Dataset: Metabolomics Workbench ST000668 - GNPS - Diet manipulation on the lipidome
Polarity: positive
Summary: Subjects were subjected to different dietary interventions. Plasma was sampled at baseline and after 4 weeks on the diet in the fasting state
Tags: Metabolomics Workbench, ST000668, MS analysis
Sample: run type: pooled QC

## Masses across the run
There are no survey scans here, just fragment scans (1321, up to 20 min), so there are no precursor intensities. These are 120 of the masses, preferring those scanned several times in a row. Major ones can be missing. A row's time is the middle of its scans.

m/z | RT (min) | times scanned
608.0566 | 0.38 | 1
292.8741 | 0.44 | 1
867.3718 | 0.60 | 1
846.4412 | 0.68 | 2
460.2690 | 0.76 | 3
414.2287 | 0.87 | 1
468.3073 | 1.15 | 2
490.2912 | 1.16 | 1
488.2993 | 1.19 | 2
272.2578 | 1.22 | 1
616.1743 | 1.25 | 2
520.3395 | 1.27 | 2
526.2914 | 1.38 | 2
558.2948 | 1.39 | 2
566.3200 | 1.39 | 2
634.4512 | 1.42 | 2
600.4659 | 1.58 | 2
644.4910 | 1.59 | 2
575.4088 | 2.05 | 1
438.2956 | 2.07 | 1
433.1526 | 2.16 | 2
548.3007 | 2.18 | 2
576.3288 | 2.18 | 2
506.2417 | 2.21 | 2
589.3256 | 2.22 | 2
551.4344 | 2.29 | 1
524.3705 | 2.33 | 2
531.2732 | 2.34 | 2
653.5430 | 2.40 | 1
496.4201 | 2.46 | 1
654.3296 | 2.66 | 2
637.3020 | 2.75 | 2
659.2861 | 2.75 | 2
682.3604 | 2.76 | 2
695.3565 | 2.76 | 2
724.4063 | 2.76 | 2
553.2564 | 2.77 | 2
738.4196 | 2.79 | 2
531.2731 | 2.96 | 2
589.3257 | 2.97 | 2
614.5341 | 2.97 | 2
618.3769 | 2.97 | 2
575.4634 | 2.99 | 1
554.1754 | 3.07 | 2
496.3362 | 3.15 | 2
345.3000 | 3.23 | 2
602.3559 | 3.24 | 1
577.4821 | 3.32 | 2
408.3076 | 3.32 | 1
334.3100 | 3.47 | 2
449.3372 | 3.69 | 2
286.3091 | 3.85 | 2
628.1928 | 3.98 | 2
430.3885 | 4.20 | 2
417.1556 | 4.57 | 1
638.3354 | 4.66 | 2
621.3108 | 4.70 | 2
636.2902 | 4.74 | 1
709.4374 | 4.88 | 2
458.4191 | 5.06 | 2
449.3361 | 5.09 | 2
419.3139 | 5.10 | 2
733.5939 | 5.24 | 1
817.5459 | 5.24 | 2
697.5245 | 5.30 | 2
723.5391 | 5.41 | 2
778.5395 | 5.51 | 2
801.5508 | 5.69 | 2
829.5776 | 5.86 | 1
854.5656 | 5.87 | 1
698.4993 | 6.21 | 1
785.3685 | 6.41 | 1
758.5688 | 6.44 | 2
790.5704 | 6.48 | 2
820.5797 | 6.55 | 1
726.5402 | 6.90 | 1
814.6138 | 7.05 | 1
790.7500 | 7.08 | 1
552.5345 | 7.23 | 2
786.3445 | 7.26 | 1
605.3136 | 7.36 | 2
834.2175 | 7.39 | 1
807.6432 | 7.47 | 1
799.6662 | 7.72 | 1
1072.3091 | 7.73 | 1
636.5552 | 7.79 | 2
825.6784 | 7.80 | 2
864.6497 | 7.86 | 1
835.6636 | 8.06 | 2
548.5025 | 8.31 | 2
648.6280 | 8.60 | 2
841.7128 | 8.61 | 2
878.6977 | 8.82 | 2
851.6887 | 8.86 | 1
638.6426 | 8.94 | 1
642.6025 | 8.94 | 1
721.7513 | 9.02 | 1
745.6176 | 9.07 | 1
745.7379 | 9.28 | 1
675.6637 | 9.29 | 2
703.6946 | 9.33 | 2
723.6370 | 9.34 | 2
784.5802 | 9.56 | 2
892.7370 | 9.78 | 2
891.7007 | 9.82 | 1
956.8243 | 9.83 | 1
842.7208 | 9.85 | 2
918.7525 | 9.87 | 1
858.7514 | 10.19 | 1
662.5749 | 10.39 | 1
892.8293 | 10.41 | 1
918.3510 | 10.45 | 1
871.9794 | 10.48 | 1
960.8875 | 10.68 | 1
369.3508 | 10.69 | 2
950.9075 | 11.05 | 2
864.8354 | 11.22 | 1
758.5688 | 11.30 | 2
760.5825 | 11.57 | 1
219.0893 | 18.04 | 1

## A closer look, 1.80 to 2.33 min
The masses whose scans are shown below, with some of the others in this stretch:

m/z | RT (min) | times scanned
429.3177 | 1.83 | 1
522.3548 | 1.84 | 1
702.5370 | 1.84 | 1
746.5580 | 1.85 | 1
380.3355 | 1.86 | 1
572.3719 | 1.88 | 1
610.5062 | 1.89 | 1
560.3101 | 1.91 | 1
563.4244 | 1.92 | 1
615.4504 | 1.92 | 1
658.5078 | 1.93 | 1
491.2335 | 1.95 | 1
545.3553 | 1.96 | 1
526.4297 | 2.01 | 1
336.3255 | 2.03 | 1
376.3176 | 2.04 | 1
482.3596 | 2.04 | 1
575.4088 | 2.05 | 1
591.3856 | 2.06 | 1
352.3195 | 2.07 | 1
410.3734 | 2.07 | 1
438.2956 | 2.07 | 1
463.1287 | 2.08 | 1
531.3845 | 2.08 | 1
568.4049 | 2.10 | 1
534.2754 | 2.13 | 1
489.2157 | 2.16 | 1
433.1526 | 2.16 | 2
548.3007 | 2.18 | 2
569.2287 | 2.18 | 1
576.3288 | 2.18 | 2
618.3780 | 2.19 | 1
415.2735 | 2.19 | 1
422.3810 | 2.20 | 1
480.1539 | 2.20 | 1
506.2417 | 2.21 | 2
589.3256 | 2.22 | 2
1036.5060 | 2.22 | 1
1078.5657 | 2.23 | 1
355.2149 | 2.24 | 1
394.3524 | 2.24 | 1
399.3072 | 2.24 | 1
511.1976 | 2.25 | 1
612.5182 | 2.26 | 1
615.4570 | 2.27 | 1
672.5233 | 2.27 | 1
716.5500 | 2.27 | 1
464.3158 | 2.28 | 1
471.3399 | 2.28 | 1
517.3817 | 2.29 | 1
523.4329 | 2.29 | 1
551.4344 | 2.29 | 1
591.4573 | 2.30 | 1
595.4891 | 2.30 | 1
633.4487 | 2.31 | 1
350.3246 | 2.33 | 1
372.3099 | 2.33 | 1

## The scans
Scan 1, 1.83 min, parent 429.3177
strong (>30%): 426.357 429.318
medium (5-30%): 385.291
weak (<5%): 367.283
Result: Best ion formula, uncertain: C22H46NaO6+. This ion alone may not settle the call. Much of the strong signal is not assigned to this ion.

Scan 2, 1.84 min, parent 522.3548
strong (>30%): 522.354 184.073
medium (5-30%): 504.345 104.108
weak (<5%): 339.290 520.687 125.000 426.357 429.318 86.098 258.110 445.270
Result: Lipid: LPC 18:1 (C26H52NO7P, [M+H]+). The chain is known only by its carbons and double bonds.
Peak assignments: 522.354 precursor | 504.345 C26H51NO6P+ | 426.357 C25H48NO4+ | 339.290 C21H39O3+ | 184.073 C5H15NO4P+ | 125.000 C2H6O4P+

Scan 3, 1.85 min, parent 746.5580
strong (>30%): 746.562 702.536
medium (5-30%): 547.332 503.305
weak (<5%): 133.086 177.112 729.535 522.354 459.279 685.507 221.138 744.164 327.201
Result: Tentative formulas, best first: C41H80NO8S+ 0.11.

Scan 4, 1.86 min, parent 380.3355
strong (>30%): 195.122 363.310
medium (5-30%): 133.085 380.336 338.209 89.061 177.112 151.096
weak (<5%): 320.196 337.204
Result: [M+NH4]+ of C20H42O5; probably 3,6,9,12-Tetraoxatetracosan-1-ol, CCCCCCCCCCCCOCCOCCOCCOCCO or a near isomer. (p = 0.79). Likely class: Organooxygen compounds.
Peak assignments: 380.336 precursor | 363.310 C20H43O5+ | 195.122 C8H19O5+ | 151.096 C6H15O4+

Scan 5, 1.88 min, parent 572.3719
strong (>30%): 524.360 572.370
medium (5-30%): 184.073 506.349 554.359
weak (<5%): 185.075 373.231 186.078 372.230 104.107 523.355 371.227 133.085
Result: Best ion formula, uncertain: C30H55NO7P+. A better scan would help confirm this.

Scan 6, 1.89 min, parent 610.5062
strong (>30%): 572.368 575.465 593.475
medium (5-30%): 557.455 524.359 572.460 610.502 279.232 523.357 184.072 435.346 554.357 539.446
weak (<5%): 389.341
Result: Best ion formula, uncertain: C36H68NO6+. A better scan would help confirm this.

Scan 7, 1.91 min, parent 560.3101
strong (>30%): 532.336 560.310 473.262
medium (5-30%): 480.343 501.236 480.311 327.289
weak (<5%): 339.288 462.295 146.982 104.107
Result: Elutes with scan 2, and the two masses fit one molecule, C26H52NO7P, as [M+H]+ there and [M+K]+ here. The ion is then C26H52KNO7P+.

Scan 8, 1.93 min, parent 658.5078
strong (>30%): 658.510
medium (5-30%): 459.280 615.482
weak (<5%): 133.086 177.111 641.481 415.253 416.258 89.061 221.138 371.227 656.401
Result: Best ion formula, uncertain: C33H72NO11+. (p = 0.71).
Peak assignments: 658.510 precursor | 641.481 C33H69O11+ | 459.280 C20H43O11+ | 415.253 C18H39O10+ | 221.138 C10H21O5+ | 177.111 C8H17O4+ | 133.086 C6H13O3+ | 89.061 C4H9O2+
Chance of each structure for C33H68O11 [M+NH4]+: 28% CCCCCCCCCCCC(C)OCCOCCOCCOCCOCCOCCOCCOCCOCCOCCO | 10% C13-Alcohol-10-ethoxylate, CCCCCCCCCCCCCOCCOCCOCCOCCOCCOCCOCCOCCOCCOCCO | 62% other

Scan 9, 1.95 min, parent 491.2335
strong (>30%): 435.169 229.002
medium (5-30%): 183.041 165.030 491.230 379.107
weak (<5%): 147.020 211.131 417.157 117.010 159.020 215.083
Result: Best ion formula, uncertain: C23H41O7P2+. (p = 0.59). Likely class: Benzene and substituted derivatives.
Peak assignments: 491.230 precursor | 435.169 C19H33O7P2+ | 379.107 C15H25O7P2+ | 229.002 C5H11O6P2+ | 165.030 C5H10O4P+

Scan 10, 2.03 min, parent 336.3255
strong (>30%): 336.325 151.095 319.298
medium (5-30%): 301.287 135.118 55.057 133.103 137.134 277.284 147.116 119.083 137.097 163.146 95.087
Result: Best ion formula, uncertain: C22H42NO+.

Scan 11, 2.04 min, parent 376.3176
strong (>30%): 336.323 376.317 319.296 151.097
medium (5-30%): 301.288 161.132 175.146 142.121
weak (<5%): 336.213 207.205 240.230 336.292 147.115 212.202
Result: Losses from the precursor: C2H5NO2 to 301.288. Fragments with one fitting formula: 161.132 C12H17+.

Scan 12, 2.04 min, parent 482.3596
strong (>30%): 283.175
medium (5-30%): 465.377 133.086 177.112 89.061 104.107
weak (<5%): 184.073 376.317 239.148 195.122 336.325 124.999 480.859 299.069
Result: Best ion formula, uncertain: C24H53NO6P+.

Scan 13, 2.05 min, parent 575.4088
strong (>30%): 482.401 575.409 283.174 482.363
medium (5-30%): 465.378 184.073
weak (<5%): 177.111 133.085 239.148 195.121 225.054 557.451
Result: Best ion formula, uncertain: C29H60NaO9+. This ion alone may not settle the call.

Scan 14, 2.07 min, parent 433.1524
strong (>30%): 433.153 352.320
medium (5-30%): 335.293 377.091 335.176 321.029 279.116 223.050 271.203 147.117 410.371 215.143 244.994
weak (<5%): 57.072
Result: Losses from the precursor: C4H8 to 377.091, H3PO4 to 335.176. Fragments with one fitting formula: 147.117 C11H15+.

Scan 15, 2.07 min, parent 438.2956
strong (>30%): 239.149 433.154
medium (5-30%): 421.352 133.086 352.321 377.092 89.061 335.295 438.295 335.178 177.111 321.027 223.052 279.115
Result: Best ion formula, uncertain: C21H45NO6P+.

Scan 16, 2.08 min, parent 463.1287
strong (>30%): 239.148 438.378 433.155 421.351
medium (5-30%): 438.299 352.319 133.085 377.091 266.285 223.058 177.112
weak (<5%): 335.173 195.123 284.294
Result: Composition C23H22F3N2O3S+; not identified further. A better scan would help confirm this. Much of the strong signal is not assigned to this ion.

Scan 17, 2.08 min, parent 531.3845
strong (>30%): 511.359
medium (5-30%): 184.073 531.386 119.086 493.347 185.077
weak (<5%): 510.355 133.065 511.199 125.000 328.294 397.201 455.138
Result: Best ion formula, uncertain: C27H56NaO8+. This ion alone may not settle the call.

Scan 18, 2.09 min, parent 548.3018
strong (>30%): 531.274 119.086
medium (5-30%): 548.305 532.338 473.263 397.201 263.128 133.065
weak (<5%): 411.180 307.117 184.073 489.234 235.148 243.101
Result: Ion C33H42NO6+, likely [M+NH4]+ of C33H38O6; structure open. (p = 0.89).
Peak assignments: 548.305 precursor | 531.274 C33H39O6+ | 411.180 C24H27O6+ | 397.201 C24H29O5+ | 263.128 C15H19O4+ | 133.065 C9H9O+ | 119.086 C9H11+

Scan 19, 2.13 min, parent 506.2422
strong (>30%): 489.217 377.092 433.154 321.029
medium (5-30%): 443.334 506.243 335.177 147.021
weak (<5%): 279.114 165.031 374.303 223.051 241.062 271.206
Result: Ion C23H42NO7P2+, likely [M+NH4]+ of C23H38O7P2; structure open. (p = 0.81).
Peak assignments: 506.243 precursor | 489.217 C23H39O7P2+ | 433.154 C19H31O7P2+ | 377.092 C15H23O7P2+ | 335.177 C19H28O3P+ | 321.029 C11H15O7P2+ | 147.021 C5H8O3P+
Chance of each structure for C23H38O7P2 [M+NH4]+: 18% CC(C)(C)c1cc(C(C)(C)C)c(OP2OCC3(CO2)COP(=O)(O)OC3)c(C(C)(C)C)c1 (in silico) | 82% other

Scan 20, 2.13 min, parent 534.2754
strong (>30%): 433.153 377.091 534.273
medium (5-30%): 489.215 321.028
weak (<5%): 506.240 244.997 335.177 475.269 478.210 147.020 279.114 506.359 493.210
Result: Tentative formulas, best first: C29H41KN3O4+ 0.42.

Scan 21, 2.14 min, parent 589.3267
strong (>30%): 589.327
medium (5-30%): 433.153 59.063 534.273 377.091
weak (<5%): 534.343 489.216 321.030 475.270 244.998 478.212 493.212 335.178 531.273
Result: Best ion formula, uncertain: C35H45N2O6+. This ion alone may not settle the call. (p = 0.87).
Peak assignments: 589.327 precursor | 534.273 C31H38N2O6+• | 489.216 C29H31NO6+• | 433.153 C25H23NO6+• | 377.091 C21H15NO6+•

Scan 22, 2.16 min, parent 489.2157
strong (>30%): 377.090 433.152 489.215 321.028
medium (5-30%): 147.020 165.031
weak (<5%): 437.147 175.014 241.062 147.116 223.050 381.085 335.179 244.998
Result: Appears at about the same time as scan 19, and the two masses fit one molecule, C23H38O7P2, as [M+NH4]+ there and [M+H]+ here. Without that clue: Losses from the precursor: C4H8 to 433.152. Tentative formulas, best first: C28H35NaO4P+ 0.11.

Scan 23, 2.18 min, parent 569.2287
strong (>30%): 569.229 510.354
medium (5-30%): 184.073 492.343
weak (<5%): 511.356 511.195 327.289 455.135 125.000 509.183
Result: Elutes with scan 18, and together they fit one molecule, C33H38O6, as [M+NH4]+ there and [M+K]+ here. So this ion is probably C33H38KO6+.

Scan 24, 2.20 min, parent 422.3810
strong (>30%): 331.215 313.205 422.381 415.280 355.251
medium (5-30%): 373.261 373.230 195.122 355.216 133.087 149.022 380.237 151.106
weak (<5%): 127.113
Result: Best ion formula, uncertain: C23H52NO5+. A better scan would help confirm this. Much of the strong signal is not assigned to this ion.

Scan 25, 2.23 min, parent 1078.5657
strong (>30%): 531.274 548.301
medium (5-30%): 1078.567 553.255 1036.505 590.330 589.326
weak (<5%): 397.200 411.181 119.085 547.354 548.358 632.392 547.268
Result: Appears at about the same time as scan 18, and the two masses fit one molecule, C33H38O6, as [M+NH4]+ there and [2M+NH4]+ here. That would make the ion C66H80NO12+.

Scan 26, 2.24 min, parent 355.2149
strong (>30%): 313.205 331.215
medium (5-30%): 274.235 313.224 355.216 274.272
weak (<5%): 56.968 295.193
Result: Losses from the precursor: C2H2O to 313.205. Tentative formulas, best first: C17H31N4O2S+ 0.22.

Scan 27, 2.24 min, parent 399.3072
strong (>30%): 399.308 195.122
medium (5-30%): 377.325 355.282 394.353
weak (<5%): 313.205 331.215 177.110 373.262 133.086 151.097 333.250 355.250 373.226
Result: Best ion formula, uncertain: C23H43O5+. May be an in-source fragment. (p = 0.55).
Peak assignments: 399.308 precursor | 355.282 C21H39O4+ | 195.122 C8H19O5+ | 151.097 C6H15O4+

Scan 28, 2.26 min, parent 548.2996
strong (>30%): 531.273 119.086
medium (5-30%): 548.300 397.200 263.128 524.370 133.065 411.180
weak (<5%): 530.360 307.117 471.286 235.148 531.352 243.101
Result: Ion C33H42NO6+, likely [M+NH4]+ of C33H38O6; structure open. (p = 0.90).
Peak assignments: 548.300 precursor | 531.273 C33H39O6+ | 411.180 C24H27O6+ | 397.200 C24H29O5+ | 263.128 C15H19O4+ | 133.065 C9H9O+ | 119.086 C9H11+

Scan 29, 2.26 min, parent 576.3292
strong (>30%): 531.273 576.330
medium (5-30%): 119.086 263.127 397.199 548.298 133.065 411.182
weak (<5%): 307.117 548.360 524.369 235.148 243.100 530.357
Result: Losses from the precursor: C2H7N to 531.273. Fragments with one fitting formula: 119.086 C9H11+. Tentative formulas, best first: C35H46NO6+ 0.12.

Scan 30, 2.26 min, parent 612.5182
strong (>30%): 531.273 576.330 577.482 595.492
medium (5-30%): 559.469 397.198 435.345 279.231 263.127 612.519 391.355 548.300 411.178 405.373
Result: Ion C36H70NO6+, likely [M+NH4]+ of C36H66O6; structure open. Much of the strong signal is not assigned to this ion.

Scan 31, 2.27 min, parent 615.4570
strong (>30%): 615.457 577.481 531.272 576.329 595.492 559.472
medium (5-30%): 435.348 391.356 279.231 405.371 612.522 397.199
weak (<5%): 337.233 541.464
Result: Best ion formula, uncertain: C36H64NaO6+. Much of the strong signal is not assigned to this ion.

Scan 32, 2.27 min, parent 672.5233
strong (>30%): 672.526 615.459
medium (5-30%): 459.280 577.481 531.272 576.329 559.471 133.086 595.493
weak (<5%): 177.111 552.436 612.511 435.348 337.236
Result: Ion C34H74NO11+, likely [M+NH4]+ of C34H70O11; structure open.

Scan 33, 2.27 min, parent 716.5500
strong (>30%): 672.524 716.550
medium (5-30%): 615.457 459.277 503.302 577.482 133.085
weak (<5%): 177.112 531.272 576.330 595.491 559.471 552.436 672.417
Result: Best ion formula, uncertain: C36H78NO12+.

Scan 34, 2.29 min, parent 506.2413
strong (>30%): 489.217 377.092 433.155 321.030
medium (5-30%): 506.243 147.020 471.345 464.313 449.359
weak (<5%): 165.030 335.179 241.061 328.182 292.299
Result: Ion C23H42NO7P2+, likely [M+NH4]+ of C23H38O7P2; structure open. (p = 0.81).
Peak assignments: 506.243 precursor | 489.217 C23H39O7P2+ | 433.155 C19H31O7P2+ | 377.092 C15H23O7P2+ | 321.030 C11H15O7P2+ | 147.020 C5H8O3P+
Chance of each structure for C23H38O7P2 [M+NH4]+: 18% CC(C)(C)c1cc(C(C)(C)C)c(OP2OCC3(CO2)COP(=O)(O)OC3)c(C(C)(C)C)c1 (in silico) | 82% other

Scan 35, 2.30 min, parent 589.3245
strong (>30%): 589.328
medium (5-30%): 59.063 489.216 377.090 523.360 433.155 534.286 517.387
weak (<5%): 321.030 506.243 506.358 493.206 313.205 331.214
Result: Best ion formula, uncertain: C35H45N2O6+. This ion alone may not settle the call.

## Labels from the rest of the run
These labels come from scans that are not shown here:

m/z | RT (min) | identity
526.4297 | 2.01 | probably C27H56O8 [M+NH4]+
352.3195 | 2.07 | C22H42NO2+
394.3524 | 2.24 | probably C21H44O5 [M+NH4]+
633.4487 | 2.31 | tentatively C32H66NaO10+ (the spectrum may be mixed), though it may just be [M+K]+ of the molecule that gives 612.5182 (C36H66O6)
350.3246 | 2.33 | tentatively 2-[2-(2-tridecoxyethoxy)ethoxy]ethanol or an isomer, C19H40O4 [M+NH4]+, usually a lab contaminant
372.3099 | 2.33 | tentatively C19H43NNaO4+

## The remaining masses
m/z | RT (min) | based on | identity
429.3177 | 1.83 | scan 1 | tentatively C22H46NaO6+ (the spectrum may be mixed)
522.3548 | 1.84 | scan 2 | LPC 18:1, C26H52NO7P [M+H]+
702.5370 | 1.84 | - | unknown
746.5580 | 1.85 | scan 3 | unknown
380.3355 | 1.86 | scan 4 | likely 3,6,9,12-Tetraoxatetracosan-1-ol or an isomer, C20H42O5 [M+NH4]+, usually a lab contaminant
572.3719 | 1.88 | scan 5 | tentatively C30H55NO7P+
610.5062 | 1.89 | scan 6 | tentatively C36H68NO6+
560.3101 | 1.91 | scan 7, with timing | probably [M+K]+ of the molecule that gives 522.3548 (LPC 18:1)
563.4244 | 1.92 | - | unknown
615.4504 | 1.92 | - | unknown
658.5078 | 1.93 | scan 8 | tentatively C33H72NO11+
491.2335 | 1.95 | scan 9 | tentatively C23H41O7P2+
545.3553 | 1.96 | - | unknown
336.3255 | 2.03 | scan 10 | tentatively C22H42NO+
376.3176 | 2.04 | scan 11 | unknown
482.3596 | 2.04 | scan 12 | tentatively C24H53NO6P+
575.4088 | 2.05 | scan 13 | tentatively C29H60NaO9+
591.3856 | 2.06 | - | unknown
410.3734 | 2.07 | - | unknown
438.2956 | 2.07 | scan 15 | tentatively C21H45NO6P+
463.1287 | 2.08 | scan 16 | probably C23H22F3N2O3S+ (the spectrum may be mixed)
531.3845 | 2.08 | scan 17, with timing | probably [M+Na]+ of the molecule that gives 526.4297 (C27H56O8)
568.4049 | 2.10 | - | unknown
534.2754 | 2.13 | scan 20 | unknown
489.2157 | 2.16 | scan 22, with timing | probably [M+H]+ of the molecule that gives 506.2417 (C23H38O7P2)
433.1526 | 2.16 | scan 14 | unknown
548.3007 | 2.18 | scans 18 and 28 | probably C33H38O6 [M+NH4]+
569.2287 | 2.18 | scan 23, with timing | probably [M+K]+ of the molecule that gives 548.3007 (C33H38O6)
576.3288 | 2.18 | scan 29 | unknown
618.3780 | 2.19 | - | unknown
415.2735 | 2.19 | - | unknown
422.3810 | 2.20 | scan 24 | tentatively C23H52NO5+ (the spectrum may be mixed)
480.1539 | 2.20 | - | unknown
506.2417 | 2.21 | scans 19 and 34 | probably C23H38O7P2 [M+NH4]+
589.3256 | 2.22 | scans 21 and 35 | tentatively C35H45N2O6+
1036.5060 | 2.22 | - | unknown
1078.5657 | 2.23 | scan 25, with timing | probably [2M+NH4]+ of the molecule that gives 548.3007 (C33H38O6)
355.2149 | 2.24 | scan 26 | unknown
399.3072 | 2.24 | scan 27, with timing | tentatively C23H43O5+, though it may just be [M+Na]+ of the molecule that gives 394.3524 (C21H44O5)
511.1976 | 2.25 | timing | probably [M+Na]+ of the molecule that gives 506.2417 (C23H38O7P2)
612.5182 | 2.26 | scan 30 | probably C36H66O6 [M+NH4]+ (the spectrum may be mixed)
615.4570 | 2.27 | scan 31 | tentatively C36H64NaO6+ (the spectrum may be mixed)
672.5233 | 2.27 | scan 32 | probably C34H70O11 [M+NH4]+
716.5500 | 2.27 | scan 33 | tentatively C36H78NO12+
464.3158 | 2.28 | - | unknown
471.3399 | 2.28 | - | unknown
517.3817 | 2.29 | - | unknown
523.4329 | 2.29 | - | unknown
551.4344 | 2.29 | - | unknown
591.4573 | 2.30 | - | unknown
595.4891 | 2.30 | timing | probably [M+H]+ of the molecule that gives 612.5182 (C36H66O6)

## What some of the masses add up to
- At 1.84 min, 2 masses probably come from one molecule, LPC 18:1 (C26H52NO7P): 522.3548 [M+H]+ and 560.3101 [M+K]+.
- At 2.01 min, 2 masses probably come from one molecule, C27H56O8: 526.4297 [M+NH4]+ and 531.3845 [M+Na]+.
- At 2.18 min, 3 masses probably come from one molecule, C33H38O6: 548.3007 [M+NH4]+, 569.2287 [M+K]+ and 1078.5657 [2M+NH4]+.
- At 2.21 min, 3 masses probably come from one molecule, C23H38O7P2: 506.2417 [M+NH4]+, 489.2157 [M+H]+ and 511.1976 [M+Na]+.
- At 2.26 min, 2 masses probably come from one molecule, C36H66O6: 612.5182 [M+NH4]+ and 595.4891 [M+H]+.